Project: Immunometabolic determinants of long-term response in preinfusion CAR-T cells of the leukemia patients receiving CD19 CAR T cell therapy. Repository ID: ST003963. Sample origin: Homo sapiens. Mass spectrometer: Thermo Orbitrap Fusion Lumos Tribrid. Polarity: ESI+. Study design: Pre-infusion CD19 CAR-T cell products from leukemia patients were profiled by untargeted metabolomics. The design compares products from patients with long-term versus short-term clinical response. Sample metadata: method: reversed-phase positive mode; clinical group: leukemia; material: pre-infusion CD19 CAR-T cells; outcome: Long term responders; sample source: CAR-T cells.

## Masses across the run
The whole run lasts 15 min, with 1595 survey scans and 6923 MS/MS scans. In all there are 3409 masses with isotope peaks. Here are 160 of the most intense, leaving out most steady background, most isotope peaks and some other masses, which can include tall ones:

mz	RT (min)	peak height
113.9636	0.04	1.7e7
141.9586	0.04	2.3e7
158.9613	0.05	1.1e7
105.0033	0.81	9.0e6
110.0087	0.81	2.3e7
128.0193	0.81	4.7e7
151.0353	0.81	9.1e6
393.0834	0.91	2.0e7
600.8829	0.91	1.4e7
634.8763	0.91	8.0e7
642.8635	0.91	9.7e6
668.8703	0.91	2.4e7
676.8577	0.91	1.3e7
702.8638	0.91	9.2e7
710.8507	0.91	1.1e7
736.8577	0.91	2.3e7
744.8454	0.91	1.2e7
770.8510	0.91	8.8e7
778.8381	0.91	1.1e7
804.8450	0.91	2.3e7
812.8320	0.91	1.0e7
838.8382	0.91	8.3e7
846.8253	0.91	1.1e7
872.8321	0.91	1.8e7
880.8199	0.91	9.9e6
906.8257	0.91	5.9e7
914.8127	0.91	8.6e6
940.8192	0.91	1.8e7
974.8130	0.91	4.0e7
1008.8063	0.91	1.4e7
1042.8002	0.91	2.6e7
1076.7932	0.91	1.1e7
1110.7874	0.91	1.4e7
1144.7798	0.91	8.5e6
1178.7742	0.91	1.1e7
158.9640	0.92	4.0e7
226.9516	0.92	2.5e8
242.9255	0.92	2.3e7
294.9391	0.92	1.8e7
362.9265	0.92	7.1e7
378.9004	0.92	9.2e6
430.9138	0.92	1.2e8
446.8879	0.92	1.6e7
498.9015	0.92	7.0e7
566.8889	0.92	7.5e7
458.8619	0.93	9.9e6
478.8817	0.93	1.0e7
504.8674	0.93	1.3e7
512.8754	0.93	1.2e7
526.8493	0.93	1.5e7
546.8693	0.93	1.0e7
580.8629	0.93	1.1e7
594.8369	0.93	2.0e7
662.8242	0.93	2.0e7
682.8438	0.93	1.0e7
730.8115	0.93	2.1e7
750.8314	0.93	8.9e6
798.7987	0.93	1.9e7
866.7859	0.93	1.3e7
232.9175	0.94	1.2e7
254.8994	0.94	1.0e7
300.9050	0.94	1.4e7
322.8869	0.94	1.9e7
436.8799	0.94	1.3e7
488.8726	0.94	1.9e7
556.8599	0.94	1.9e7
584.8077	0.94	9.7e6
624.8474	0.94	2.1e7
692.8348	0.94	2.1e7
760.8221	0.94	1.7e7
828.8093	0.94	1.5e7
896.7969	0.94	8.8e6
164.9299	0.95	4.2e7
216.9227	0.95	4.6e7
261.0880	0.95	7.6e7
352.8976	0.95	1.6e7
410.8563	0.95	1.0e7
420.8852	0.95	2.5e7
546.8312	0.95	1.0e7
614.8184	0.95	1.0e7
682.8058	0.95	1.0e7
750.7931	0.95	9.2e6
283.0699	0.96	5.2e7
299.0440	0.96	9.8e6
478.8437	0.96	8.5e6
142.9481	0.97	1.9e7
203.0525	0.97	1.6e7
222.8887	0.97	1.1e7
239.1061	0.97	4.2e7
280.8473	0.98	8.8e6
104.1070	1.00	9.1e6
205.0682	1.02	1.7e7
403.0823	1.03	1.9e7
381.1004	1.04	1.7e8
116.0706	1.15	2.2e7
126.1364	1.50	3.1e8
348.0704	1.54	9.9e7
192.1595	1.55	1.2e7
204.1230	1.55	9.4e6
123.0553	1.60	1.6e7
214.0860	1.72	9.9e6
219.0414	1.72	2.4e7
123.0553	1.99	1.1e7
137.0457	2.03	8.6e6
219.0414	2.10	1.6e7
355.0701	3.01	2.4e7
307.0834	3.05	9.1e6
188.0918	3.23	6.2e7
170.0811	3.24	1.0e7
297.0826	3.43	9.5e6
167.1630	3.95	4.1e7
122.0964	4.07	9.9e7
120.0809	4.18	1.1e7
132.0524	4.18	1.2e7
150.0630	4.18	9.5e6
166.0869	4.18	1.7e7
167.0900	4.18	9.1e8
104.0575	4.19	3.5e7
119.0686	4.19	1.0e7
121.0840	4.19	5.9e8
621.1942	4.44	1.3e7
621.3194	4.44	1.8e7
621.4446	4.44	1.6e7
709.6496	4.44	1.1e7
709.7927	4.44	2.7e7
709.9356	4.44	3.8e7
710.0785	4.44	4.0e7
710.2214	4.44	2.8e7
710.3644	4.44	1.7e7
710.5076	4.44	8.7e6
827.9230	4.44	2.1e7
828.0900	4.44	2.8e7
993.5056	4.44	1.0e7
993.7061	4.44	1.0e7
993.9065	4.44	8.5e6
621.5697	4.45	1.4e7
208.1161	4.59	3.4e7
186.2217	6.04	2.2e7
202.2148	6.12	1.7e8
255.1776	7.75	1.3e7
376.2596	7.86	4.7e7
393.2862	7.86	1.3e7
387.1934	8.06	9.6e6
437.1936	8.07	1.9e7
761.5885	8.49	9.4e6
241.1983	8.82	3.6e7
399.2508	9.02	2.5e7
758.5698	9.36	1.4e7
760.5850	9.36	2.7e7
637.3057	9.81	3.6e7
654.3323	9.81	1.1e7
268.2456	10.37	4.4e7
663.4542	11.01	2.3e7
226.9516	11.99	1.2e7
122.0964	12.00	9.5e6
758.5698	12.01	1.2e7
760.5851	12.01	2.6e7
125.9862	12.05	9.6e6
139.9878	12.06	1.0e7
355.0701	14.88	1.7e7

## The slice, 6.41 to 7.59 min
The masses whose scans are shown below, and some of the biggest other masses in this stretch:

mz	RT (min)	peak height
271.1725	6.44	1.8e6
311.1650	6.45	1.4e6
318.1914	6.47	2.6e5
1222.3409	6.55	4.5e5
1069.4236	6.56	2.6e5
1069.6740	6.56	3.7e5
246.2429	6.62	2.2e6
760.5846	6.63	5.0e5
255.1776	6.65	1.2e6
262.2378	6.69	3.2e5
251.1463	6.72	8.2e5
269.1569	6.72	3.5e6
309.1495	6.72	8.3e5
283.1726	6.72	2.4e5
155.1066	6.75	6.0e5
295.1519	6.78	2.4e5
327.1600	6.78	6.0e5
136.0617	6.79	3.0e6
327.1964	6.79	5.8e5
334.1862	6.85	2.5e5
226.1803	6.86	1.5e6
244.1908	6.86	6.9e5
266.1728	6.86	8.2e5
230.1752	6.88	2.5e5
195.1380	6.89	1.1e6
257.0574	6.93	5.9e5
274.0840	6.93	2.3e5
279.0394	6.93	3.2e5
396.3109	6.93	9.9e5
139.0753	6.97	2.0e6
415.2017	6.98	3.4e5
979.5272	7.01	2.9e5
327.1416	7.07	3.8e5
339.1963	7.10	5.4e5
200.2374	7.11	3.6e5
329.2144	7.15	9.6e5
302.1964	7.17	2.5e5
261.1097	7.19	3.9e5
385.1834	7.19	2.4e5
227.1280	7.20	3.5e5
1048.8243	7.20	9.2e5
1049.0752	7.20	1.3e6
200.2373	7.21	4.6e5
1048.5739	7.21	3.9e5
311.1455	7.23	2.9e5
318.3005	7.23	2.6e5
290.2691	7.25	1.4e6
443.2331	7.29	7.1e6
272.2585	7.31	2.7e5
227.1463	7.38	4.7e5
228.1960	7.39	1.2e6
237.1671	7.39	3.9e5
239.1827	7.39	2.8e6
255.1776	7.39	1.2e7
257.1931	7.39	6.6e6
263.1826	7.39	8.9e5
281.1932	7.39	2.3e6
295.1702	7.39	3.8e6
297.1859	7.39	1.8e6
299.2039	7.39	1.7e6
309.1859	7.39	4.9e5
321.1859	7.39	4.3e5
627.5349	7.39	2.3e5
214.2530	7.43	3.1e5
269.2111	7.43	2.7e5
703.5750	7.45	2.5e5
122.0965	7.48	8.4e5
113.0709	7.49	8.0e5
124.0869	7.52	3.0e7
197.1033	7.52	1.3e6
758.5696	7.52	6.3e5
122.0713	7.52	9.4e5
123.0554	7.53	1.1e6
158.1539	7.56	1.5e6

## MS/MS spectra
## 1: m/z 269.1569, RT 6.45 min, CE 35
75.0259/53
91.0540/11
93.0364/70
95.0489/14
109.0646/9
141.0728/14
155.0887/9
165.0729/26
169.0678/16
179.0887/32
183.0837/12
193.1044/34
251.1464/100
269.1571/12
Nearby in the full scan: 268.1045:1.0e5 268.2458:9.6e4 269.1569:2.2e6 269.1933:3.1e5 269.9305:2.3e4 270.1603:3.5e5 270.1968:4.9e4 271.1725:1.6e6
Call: The ion is best explained as C15H25O2S+.
Assigned peaks:
- 75.0259 C3H7S+
- 91.0540 C7H7+
- 93.0364 C3H9OS+
- 95.0489 C6H7O+
- 109.0646 C7H9O+
- 141.0728 C8H13S+
- 155.0887 C9H15S+
- 165.0729 C10H13S+
- 169.0678 C9H13OS+
- 179.0887 C11H15S+ (loss of C4H10O2)
- 183.0837 C10H15OS+ (loss of C5H10O)
- 193.1044 C12H17S+ (loss of C3H8O2)
- 251.1464 C15H23OS+ (loss of H2O)
- 269.1571 precursor

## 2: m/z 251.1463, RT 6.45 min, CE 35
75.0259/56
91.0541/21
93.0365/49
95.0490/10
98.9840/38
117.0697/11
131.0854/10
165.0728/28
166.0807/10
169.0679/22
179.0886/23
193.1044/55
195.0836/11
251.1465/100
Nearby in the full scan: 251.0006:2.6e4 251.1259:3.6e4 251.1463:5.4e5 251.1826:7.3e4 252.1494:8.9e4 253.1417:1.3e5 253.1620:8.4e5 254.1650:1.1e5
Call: Appears at about the same time as scan 1, which has this ion among its fragments, so it may be a piece broken off in the ion source. Without that clue: Formula only (level 4): ion C15H23OS+; adduct uncertain.
Assigned peaks:
- 75.0259 C3H7S+
- 91.0541 C7H7+
- 93.0365 C3H9OS+
- 95.0490 C6H7O+
- 117.0697 C9H9+
- 131.0854 C10H11+
- 165.0728 C10H13S+ (loss of C5H10O)
- 166.0807 C10H14S+•
- 169.0679 C9H13OS+ (loss of C6H10)
- 179.0886 C11H15S+ (loss of C4H8O)
- 193.1044 C12H17S+ (loss of C3H6O)
- 195.0836 C11H15OS+ (loss of C4H8)
- 251.1465 precursor

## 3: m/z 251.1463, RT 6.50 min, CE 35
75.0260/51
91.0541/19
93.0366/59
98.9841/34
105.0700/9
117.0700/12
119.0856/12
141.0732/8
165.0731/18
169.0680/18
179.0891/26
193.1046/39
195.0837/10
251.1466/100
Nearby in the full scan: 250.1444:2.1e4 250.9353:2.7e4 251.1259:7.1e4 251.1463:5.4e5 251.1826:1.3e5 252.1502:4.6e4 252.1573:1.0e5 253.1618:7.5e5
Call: Comes out with scan 1, which has this ion among its fragments, so it may be a piece formed before the scan. Going by this scan only: The ion is best explained as C15H23OS+.
Assigned peaks:
- 75.0260 C3H7S+
- 91.0541 C7H7+
- 93.0366 C3H9OS+
- 105.0700 C8H9+
- 117.0700 C9H9+
- 119.0856 C9H11+
- 141.0732 C8H13S+
- 165.0731 C10H13S+ (loss of C5H10O)
- 169.0680 C9H13OS+ (loss of C6H10)
- 179.0891 C11H15S+ (loss of C4H8O)
- 193.1046 C12H17S+ (loss of C3H6O)
- 195.0837 C11H15OS+ (loss of C4H8)
- 251.1466 precursor

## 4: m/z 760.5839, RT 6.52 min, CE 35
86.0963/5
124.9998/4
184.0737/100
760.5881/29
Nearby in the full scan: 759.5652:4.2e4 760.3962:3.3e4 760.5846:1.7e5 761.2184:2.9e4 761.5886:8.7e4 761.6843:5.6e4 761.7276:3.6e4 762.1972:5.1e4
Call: PC 34:1, C42H82NO8P, [M+H]+; phosphatidylcholine by its class-specific fragments.
Assigned peaks:
- 86.0963 C5H12N+
- 124.9998 C2H6O4P+
- 184.0737 C5H15NO4P+
- 760.5881 precursor

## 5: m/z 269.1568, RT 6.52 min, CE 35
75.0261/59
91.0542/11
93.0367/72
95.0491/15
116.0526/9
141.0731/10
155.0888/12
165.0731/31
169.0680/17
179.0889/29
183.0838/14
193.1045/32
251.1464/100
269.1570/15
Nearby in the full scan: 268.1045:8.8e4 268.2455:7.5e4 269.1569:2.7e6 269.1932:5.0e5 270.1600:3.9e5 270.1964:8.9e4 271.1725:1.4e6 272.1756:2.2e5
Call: The ion is best explained as C15H25O2S+.
Assigned peaks:
- 75.0261 C3H7S+
- 91.0542 C7H7+
- 93.0367 C3H9OS+
- 95.0491 C6H7O+
- 141.0731 C8H13S+
- 155.0888 C9H15S+
- 165.0731 C10H13S+
- 169.0680 C9H13OS+
- 179.0889 C11H15S+ (loss of C4H10O2)
- 183.0838 C10H15OS+ (loss of C5H10O)
- 193.1045 C12H17S+ (loss of C3H8O2)
- 251.1464 C15H23OS+ (loss of H2O)
- 269.1570 precursor

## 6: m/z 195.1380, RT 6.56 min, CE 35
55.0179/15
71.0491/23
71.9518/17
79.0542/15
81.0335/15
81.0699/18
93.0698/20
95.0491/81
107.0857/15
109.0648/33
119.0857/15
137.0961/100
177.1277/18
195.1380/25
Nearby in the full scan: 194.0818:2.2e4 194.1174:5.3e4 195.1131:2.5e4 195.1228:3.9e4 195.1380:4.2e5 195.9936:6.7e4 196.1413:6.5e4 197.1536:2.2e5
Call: Ion formula C12H19O2+; adduct and structure open.
Assigned peaks:
- 55.0179 C3H3O+
- 71.0491 C4H7O+
- 79.0542 C6H7+
- 81.0335 C5H5O+
- 81.0699 C6H9+
- 93.0698 C7H9+
- 95.0491 C6H7O+
- 107.0857 C8H11+ (loss of C4H8O2)
- 109.0648 C7H9O+ (loss of C5H10O)
- 119.0857 C9H11+ (loss of C3H8O2)
- 137.0961 C9H13O+ (loss of C3H6O)
- 177.1277 C12H17O+ (loss of H2O)
- 195.1380 precursor

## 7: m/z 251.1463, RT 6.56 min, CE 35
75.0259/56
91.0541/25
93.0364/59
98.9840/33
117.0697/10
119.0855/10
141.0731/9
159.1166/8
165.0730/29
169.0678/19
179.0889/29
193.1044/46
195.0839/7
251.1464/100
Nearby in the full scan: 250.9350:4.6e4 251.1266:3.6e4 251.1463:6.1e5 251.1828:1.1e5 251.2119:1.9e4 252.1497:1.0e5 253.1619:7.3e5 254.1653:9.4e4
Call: Comes out with scan 1, which has this ion among its fragments, so it may be a piece broken off in the ion source. From this scan alone: Precursor ion composition C15H23OS+; no structure assigned.
Assigned peaks:
- 75.0259 C3H7S+
- 91.0541 C7H7+
- 93.0364 C3H9OS+
- 117.0697 C9H9+
- 119.0855 C9H11+
- 141.0731 C8H13S+
- 159.1166 C12H15+ (loss of C3H8OS)
- 165.0730 C10H13S+ (loss of C5H10O)
- 169.0678 C9H13OS+ (loss of C6H10)
- 179.0889 C11H15S+ (loss of C4H8O)
- 193.1044 C12H17S+ (loss of C3H6O)
- 195.0839 C11H15OS+ (loss of C4H8)
- 251.1464 precursor

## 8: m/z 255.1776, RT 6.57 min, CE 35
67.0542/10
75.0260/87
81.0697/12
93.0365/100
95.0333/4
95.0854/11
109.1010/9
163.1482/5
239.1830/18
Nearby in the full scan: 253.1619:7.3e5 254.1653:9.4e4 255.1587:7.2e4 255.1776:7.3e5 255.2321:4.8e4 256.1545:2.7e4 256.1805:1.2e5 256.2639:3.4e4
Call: The ion is best explained as C15H27OS+.
Assigned peaks:
- 67.0542 C5H7+
- 75.0260 C3H7S+
- 81.0697 C6H9+
- 93.0365 C3H9OS+
- 95.0854 C7H11+
- 109.1010 C8H13+
- 163.1482 C12H19+ (loss of C3H8OS)

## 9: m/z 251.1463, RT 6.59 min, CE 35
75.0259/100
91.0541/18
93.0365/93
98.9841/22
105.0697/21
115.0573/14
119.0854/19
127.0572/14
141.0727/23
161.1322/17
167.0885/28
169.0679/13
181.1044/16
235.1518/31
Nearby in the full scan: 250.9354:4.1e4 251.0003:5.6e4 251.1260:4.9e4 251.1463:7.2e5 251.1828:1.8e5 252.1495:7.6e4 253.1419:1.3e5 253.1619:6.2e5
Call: Comes out with scan 1, which has this ion among its fragments, so it may be a piece broken off in the ion source. Without that clue: The ion is best explained as C15H23OS+.
Assigned peaks:
- 75.0259 C3H7S+
- 91.0541 C7H7+
- 93.0365 C3H9OS+
- 105.0697 C8H9+
- 115.0573 C6H11S+
- 119.0854 C9H11+
- 127.0572 C7H11S+
- 141.0727 C8H13S+
- 161.1322 C12H17+ (loss of C3H6OS)
- 167.0885 C10H15S+ (loss of C5H8O)
- 169.0679 C9H13OS+ (loss of C6H10)
- 181.1044 C11H17S+ (loss of C4H6O)

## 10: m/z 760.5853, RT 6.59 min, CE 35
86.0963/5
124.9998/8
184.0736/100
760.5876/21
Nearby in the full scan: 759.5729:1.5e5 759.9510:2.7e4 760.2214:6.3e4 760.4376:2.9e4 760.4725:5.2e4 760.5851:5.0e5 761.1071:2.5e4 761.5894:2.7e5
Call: Lipid: PC 34:1 (C42H82NO8P, [M+H]+).
Assigned peaks:
- 86.0963 C5H12N+
- 124.9998 C2H6O4P+
- 184.0736 C5H15NO4P+
- 760.5876 precursor

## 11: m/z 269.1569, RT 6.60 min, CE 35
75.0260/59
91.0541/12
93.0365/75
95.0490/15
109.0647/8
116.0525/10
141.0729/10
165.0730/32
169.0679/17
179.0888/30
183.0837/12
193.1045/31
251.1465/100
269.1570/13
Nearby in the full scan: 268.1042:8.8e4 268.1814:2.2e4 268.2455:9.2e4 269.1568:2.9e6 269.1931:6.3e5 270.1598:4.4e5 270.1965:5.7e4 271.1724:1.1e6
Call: The ion is best explained as C15H25O2S+.
Assigned peaks:
- 75.0260 C3H7S+
- 91.0541 C7H7+
- 93.0365 C3H9OS+
- 95.0490 C6H7O+
- 109.0647 C7H9O+
- 141.0729 C8H13S+
- 165.0730 C10H13S+
- 169.0679 C9H13OS+
- 179.0888 C11H15S+ (loss of C4H10O2)
- 183.0837 C10H15OS+ (loss of C5H10O)
- 193.1045 C12H17S+ (loss of C3H8O2)
- 251.1465 C15H23OS+ (loss of H2O)
- 269.1570 precursor

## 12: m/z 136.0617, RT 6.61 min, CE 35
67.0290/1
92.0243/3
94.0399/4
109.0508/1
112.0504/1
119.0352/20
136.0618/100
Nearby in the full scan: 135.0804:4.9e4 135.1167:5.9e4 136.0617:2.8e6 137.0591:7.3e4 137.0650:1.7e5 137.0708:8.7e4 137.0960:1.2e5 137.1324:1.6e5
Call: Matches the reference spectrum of Adenine. Formula C5H5N5, ion [M+H]+, structure n1cnc(N)c2nc[nH]c12. Compound class: Imidazopyrimidines.
Assigned peaks:
- 67.0290 C3H3N2+ (loss of C2H3N3)
- 92.0243 C4H2N3+ (loss of CH4N2)
- 94.0399 C4H4N3+ (loss of CH2N2)
- 109.0508 C4H5N4+ (loss of HCN)
- 119.0352 C5H3N4+ (loss of NH3)
- 136.0618 precursor

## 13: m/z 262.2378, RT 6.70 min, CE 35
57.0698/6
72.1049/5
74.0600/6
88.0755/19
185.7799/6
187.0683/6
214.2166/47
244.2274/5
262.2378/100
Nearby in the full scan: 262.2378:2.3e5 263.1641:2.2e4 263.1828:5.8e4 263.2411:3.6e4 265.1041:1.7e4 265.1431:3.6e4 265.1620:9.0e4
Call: Tentatively N,N-bis(2-hydroxyethyl)decan-1-amine oxide, CCCCCCCCCC[N+]([O-])(CCO)CCO or a related isomer (C14H31NO3, [M+H]+).
Assigned peaks:
- 57.0698 C4H9+
- 74.0600 C3H8NO+
- 88.0755 C4H10NO+
- 214.2166 C13H28NO+ (loss of CH4O2)
- 244.2274 C14H30NO2+ (loss of H2O)
- 262.2378 precursor

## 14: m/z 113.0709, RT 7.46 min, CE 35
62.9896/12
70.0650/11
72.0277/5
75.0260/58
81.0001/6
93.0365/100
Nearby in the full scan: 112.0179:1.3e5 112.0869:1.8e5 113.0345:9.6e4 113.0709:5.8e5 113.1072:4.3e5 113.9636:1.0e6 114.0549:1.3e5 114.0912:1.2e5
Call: Ion formula C5H9N2O+; adduct and structure open. This scan alone may not settle the call. Some main peaks are unassigned, so the spectrum may be mixed. The spectrum may be mixed.

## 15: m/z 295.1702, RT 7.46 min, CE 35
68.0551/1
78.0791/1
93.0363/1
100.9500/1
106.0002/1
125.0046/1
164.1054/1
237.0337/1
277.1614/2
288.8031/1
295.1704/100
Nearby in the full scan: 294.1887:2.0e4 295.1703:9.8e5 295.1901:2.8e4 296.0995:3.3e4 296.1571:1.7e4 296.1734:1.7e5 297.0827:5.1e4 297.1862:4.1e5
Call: Reads as siloxane background ion. This scan alone may not settle the call.

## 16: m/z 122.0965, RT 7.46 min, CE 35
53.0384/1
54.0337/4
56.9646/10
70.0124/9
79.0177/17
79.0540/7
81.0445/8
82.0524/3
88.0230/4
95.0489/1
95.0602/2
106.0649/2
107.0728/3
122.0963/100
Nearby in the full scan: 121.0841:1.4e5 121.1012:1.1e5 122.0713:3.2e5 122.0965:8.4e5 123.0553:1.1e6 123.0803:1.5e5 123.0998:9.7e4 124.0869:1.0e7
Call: Likely formula C8H11N ([M+H]+, ion C8H12N+).

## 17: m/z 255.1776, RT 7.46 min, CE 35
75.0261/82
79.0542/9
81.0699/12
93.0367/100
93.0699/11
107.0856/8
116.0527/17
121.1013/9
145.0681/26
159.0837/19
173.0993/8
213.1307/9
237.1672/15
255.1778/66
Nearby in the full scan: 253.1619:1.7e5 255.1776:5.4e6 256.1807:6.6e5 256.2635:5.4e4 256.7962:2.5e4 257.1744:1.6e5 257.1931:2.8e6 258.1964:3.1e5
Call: Neutral losses: H2O to 237.1672. Candidate ion formulas, none certain: C15H27OS+, score 0.89. Assuming C15H27OS+: fragments: 237.1672 C15H25S+, 213.1307 C12H21OS+, 173.0993 C9H17OS+, 159.0837 C8H15OS+, 145.0681 C7H13OS+, 121.1013 C9H13+, 107.0856 C8H11+, 93.0699 C7H9+, 93.0367 C3H9OS+, 81.0699 C6H9+, 79.0542 C6H7+, 75.0261 C3H7S+. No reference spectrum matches.

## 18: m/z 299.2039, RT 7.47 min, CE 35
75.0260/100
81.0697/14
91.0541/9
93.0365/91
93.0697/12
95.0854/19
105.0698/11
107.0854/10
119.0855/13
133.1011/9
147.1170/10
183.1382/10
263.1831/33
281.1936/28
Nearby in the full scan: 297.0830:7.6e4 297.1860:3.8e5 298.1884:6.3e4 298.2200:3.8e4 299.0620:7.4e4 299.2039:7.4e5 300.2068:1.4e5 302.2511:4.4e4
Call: Ion formula probably C17H31O2S+.
Assigned peaks:
- 75.0260 C3H7S+
- 81.0697 C6H9+
- 91.0541 C7H7+
- 93.0365 C3H9OS+
- 93.0697 C7H9+
- 95.0854 C7H11+
- 105.0698 C8H9+
- 107.0854 C8H11+
- 119.0855 C9H11+
- 133.1011 C10H13+
- 147.1170 C11H15+
- 183.1382 C11H19O2+
- 263.1831 C17H27S+ (loss of 2 H2O)
- 281.1936 C17H29OS+ (loss of H2O)

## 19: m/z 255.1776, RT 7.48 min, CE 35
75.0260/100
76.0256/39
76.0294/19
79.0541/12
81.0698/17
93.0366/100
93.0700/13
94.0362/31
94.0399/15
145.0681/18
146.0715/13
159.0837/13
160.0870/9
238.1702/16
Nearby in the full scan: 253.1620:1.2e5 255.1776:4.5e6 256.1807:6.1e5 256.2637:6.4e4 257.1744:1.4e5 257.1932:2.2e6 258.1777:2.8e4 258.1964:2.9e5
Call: Fragments with one fitting formula: 93.0700 C7H9+, 81.0698 C6H9+, 79.0541 C6H7+. No formula scored well. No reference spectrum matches.

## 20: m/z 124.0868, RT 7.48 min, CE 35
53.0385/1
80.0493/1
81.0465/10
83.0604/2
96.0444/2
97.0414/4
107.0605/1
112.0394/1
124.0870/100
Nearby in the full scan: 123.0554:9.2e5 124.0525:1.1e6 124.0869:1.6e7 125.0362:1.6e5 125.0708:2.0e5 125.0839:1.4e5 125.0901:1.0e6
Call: Likely formula C6H9N3 ([M+H]+, ion C6H10N3+).

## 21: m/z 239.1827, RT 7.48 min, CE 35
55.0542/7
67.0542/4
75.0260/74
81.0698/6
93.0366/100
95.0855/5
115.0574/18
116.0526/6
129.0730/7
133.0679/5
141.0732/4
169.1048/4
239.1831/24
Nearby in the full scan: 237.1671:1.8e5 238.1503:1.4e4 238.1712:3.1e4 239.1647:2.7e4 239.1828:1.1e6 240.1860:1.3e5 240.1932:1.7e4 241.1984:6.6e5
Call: Fragments with one fitting formula: 81.0698 C6H9+, 55.0542 C4H7+. No formula scored well. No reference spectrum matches.

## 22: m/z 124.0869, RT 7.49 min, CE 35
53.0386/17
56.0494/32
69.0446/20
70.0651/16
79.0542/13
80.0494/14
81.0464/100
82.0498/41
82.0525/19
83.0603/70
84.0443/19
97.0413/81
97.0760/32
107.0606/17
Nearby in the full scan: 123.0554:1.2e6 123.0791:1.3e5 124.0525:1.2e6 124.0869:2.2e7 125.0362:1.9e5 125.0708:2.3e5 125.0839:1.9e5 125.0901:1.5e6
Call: Ion formula C6H10N3+; adduct and structure open. Some main peaks are unassigned, so the spectrum may be mixed.

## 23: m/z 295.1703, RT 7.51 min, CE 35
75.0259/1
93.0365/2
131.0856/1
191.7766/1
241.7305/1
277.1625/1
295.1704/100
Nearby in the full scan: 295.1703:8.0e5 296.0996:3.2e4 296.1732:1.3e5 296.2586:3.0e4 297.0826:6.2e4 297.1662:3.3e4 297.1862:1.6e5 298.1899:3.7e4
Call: Reads as siloxane background ion. This scan alone may not settle the call.

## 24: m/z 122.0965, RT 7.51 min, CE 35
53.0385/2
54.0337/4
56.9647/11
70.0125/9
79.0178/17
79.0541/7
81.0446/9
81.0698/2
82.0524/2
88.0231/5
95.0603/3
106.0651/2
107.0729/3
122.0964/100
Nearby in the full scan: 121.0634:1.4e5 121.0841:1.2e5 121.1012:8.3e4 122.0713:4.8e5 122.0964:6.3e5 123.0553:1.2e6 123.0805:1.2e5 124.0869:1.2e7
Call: Likely formula C8H11N ([M+H]+, ion C8H12N+).

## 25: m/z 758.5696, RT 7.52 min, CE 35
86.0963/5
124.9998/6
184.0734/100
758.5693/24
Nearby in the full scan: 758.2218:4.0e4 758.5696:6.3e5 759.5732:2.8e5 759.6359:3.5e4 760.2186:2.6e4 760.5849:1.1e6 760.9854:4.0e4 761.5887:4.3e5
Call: Likely formula C42H80NO8P ([M+H]+, ion C42H81NO8P+). Likely class: Glycerophospholipids.
Assigned peaks:
- 86.0963 C5H12N+
- 124.9998 C2H6O4P+
- 184.0734 C5H15NO4P+
- 758.5693 precursor

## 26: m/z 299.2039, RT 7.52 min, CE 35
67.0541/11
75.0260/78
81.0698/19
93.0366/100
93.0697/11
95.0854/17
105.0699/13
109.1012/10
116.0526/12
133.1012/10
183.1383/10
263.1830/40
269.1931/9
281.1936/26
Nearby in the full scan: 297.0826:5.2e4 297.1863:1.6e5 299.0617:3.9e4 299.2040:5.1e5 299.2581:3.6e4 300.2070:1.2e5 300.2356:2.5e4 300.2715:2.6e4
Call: Ion formula probably C17H31O2S+.
Assigned peaks:
- 67.0541 C5H7+
- 75.0260 C3H7S+
- 81.0698 C6H9+
- 93.0366 C3H9OS+
- 93.0697 C7H9+
- 95.0854 C7H11+
- 105.0699 C8H9+
- 109.1012 C8H13+
- 133.1012 C10H13+
- 183.1383 C11H19O2+
- 263.1830 C17H27S+ (loss of 2 H2O)
- 269.1931 C16H29OS+ (loss of CH2O)
- 281.1936 C17H29OS+ (loss of H2O)

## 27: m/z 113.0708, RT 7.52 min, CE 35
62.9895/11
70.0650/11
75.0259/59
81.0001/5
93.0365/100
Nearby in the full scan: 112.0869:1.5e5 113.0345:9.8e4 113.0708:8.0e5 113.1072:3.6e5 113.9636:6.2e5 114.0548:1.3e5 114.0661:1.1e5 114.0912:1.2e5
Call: Ion formula C5H9N2O+; adduct and structure open. This scan alone may not settle the call. Some main peaks are unassigned, so the spectrum may be mixed.

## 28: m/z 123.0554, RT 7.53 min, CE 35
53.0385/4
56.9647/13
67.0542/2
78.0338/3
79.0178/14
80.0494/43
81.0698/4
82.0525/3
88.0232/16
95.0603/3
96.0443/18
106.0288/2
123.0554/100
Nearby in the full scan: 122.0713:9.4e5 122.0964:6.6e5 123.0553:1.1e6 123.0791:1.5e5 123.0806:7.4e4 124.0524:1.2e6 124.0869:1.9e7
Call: [M+H]+ of C6H6N2O, probably Nicotinamide, NC(=O)c1cccnc1. Likely class: Pyridines and derivatives.
Structure candidates for C6H6N2O [M+H]+, most likely first:
- 0.87 Nicotinamide, NC(=O)c1cccnc1
- 0.13 none of these
Assigned peaks:
- 53.0385 C4H5+ (loss of C2H2N2O)
- 67.0542 C5H7+ (loss of CN2O)
- 78.0338 C5H4N+ (loss of CH3NO)
- 79.0178 C5H3O+ (loss of CH4N2)
- 80.0494 C5H6N+ (loss of HNCO)
- 95.0603 C5H7N2+ (loss of CO)
- 96.0443 C5H6NO+ (loss of HCN)
- 106.0288 C6H4NO+ (loss of NH3)
- 123.0554 precursor

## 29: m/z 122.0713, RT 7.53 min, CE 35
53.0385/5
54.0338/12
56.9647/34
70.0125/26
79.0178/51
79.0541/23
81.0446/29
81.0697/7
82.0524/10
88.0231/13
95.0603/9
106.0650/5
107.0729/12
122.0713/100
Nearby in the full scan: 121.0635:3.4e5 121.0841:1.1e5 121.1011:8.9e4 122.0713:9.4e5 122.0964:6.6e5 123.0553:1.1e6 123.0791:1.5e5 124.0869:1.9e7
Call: Ion formula C6H8N3+; adduct and structure open. May be an in-source fragment.

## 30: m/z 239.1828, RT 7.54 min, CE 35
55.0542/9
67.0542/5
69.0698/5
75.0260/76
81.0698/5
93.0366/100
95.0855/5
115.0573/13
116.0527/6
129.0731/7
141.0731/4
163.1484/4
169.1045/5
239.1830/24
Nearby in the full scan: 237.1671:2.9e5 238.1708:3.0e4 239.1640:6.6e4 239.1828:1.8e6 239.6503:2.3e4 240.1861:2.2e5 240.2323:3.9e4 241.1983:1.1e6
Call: Fragments with one fitting formula: 81.0698 C6H9+, 69.0698 C5H9+, 55.0542 C4H7+. No formula scored well. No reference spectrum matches.

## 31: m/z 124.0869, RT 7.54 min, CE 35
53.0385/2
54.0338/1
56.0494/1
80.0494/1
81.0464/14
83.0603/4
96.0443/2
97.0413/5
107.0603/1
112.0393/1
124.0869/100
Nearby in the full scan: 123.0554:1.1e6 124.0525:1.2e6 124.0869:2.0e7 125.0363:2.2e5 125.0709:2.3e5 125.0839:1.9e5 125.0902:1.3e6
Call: Likely formula C6H9N3 ([M+H]+, ion C6H10N3+).

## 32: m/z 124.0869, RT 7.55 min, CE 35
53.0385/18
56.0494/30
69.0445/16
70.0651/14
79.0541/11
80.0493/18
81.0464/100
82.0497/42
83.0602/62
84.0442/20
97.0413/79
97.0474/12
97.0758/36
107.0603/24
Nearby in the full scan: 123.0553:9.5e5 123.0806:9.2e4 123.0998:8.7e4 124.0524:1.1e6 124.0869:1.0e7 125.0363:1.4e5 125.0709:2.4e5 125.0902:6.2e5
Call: Ion formula C6H10N3+; adduct and structure open. Some main peaks are unassigned, so the spectrum may be mixed.

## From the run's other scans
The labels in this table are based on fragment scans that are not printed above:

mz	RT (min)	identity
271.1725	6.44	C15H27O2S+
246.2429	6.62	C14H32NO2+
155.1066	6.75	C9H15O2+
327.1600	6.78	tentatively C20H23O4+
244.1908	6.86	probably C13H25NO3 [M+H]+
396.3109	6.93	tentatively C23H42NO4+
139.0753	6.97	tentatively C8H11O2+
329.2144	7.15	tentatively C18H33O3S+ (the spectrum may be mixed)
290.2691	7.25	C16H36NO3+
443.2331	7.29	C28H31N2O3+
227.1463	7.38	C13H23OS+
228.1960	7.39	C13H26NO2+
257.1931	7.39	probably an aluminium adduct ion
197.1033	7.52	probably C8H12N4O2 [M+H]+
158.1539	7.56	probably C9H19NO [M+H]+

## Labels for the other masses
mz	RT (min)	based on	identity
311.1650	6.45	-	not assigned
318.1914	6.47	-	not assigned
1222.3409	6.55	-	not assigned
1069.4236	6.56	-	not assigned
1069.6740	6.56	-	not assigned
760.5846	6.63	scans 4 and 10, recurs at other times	PC 34:1, C42H82NO8P [M+H]+ (perhaps background, or a peak's tail)
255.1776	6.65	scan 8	C15H27OS+
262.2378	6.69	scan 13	tentatively N,N-bis(2-hydroxyethyl)decan-1-amine oxide or an isomer, C14H31NO3 [M+H]+, usually a lab contaminant
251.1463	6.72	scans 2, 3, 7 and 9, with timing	C15H23OS+, probably an in-source fragment of the molecule that gives 269.1569 (C15H25O2S+)
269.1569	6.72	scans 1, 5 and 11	C15H25O2S+
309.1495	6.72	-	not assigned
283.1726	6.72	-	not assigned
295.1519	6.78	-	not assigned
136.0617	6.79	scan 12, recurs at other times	putatively Adenine, C5H5N5 [M+H]+ (perhaps background, or a peak's tail)
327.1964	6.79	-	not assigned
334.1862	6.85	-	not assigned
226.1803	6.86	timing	probably [M+H-H2O]+ of the molecule that gives 244.1908 (C13H25NO3)
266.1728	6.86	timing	probably [M+Na]+ of the molecule that gives 244.1908 (C13H25NO3)
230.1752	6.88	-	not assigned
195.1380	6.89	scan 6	C12H19O2+
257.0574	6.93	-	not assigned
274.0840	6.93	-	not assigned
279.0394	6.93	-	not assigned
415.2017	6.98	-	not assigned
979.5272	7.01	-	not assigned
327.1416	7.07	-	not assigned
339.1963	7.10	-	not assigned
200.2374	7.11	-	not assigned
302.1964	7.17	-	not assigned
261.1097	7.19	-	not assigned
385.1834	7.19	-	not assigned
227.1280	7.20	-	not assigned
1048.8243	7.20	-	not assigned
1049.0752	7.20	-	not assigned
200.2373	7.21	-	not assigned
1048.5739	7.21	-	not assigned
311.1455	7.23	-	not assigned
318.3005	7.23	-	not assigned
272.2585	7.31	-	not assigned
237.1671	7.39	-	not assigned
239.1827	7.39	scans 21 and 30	not assigned
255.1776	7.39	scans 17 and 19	not assigned
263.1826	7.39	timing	probably [M+H-2H2O]+ of the molecule that gives 299.2039 (tentatively C17H30O2S)
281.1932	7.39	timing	probably [M+H-H2O]+ of the molecule that gives 299.2039 (tentatively C17H30O2S)
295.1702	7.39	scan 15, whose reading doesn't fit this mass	not assigned
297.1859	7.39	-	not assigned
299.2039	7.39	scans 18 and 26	tentatively C17H31O2S+, which with 321.1859, 281.1932 and 263.1826 fits [M+H]+ of C17H30O2S
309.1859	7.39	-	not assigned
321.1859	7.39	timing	probably [M+Na]+ of the molecule that gives 299.2039 (tentatively C17H30O2S)
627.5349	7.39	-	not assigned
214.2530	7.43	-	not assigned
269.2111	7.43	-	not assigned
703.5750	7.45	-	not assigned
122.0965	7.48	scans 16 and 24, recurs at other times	probably C8H11N [M+H]+ (perhaps background, or a peak's tail)
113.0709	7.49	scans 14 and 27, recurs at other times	probably C5H9N2O+ (the spectrum may be mixed) (perhaps background, or a peak's tail)
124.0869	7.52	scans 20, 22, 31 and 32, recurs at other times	probably C6H9N3 [M+H]+ (perhaps background, or a peak's tail)
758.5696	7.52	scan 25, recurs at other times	probably C42H80NO8P [M+H]+ (perhaps background, or a peak's tail)
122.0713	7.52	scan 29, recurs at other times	probably C6H8N3+ (perhaps background, or a peak's tail)
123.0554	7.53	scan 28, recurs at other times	likely Nicotinamide, C6H6N2O [M+H]+ (perhaps background, or a peak's tail)

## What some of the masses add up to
- At 6.86 min, 3 masses probably come from one molecule, C13H25NO3: 244.1908 [M+H]+, 266.1728 [M+Na]+ and 226.1803 [M+H-H2O]+.
- At 7.39 min, 4 masses probably come from one molecule, C17H30O2S: 299.2039 [M+H]+, 321.1859 [M+Na]+, 281.1932 [M+H-H2O]+ and 263.1826 [M+H-2H2O]+.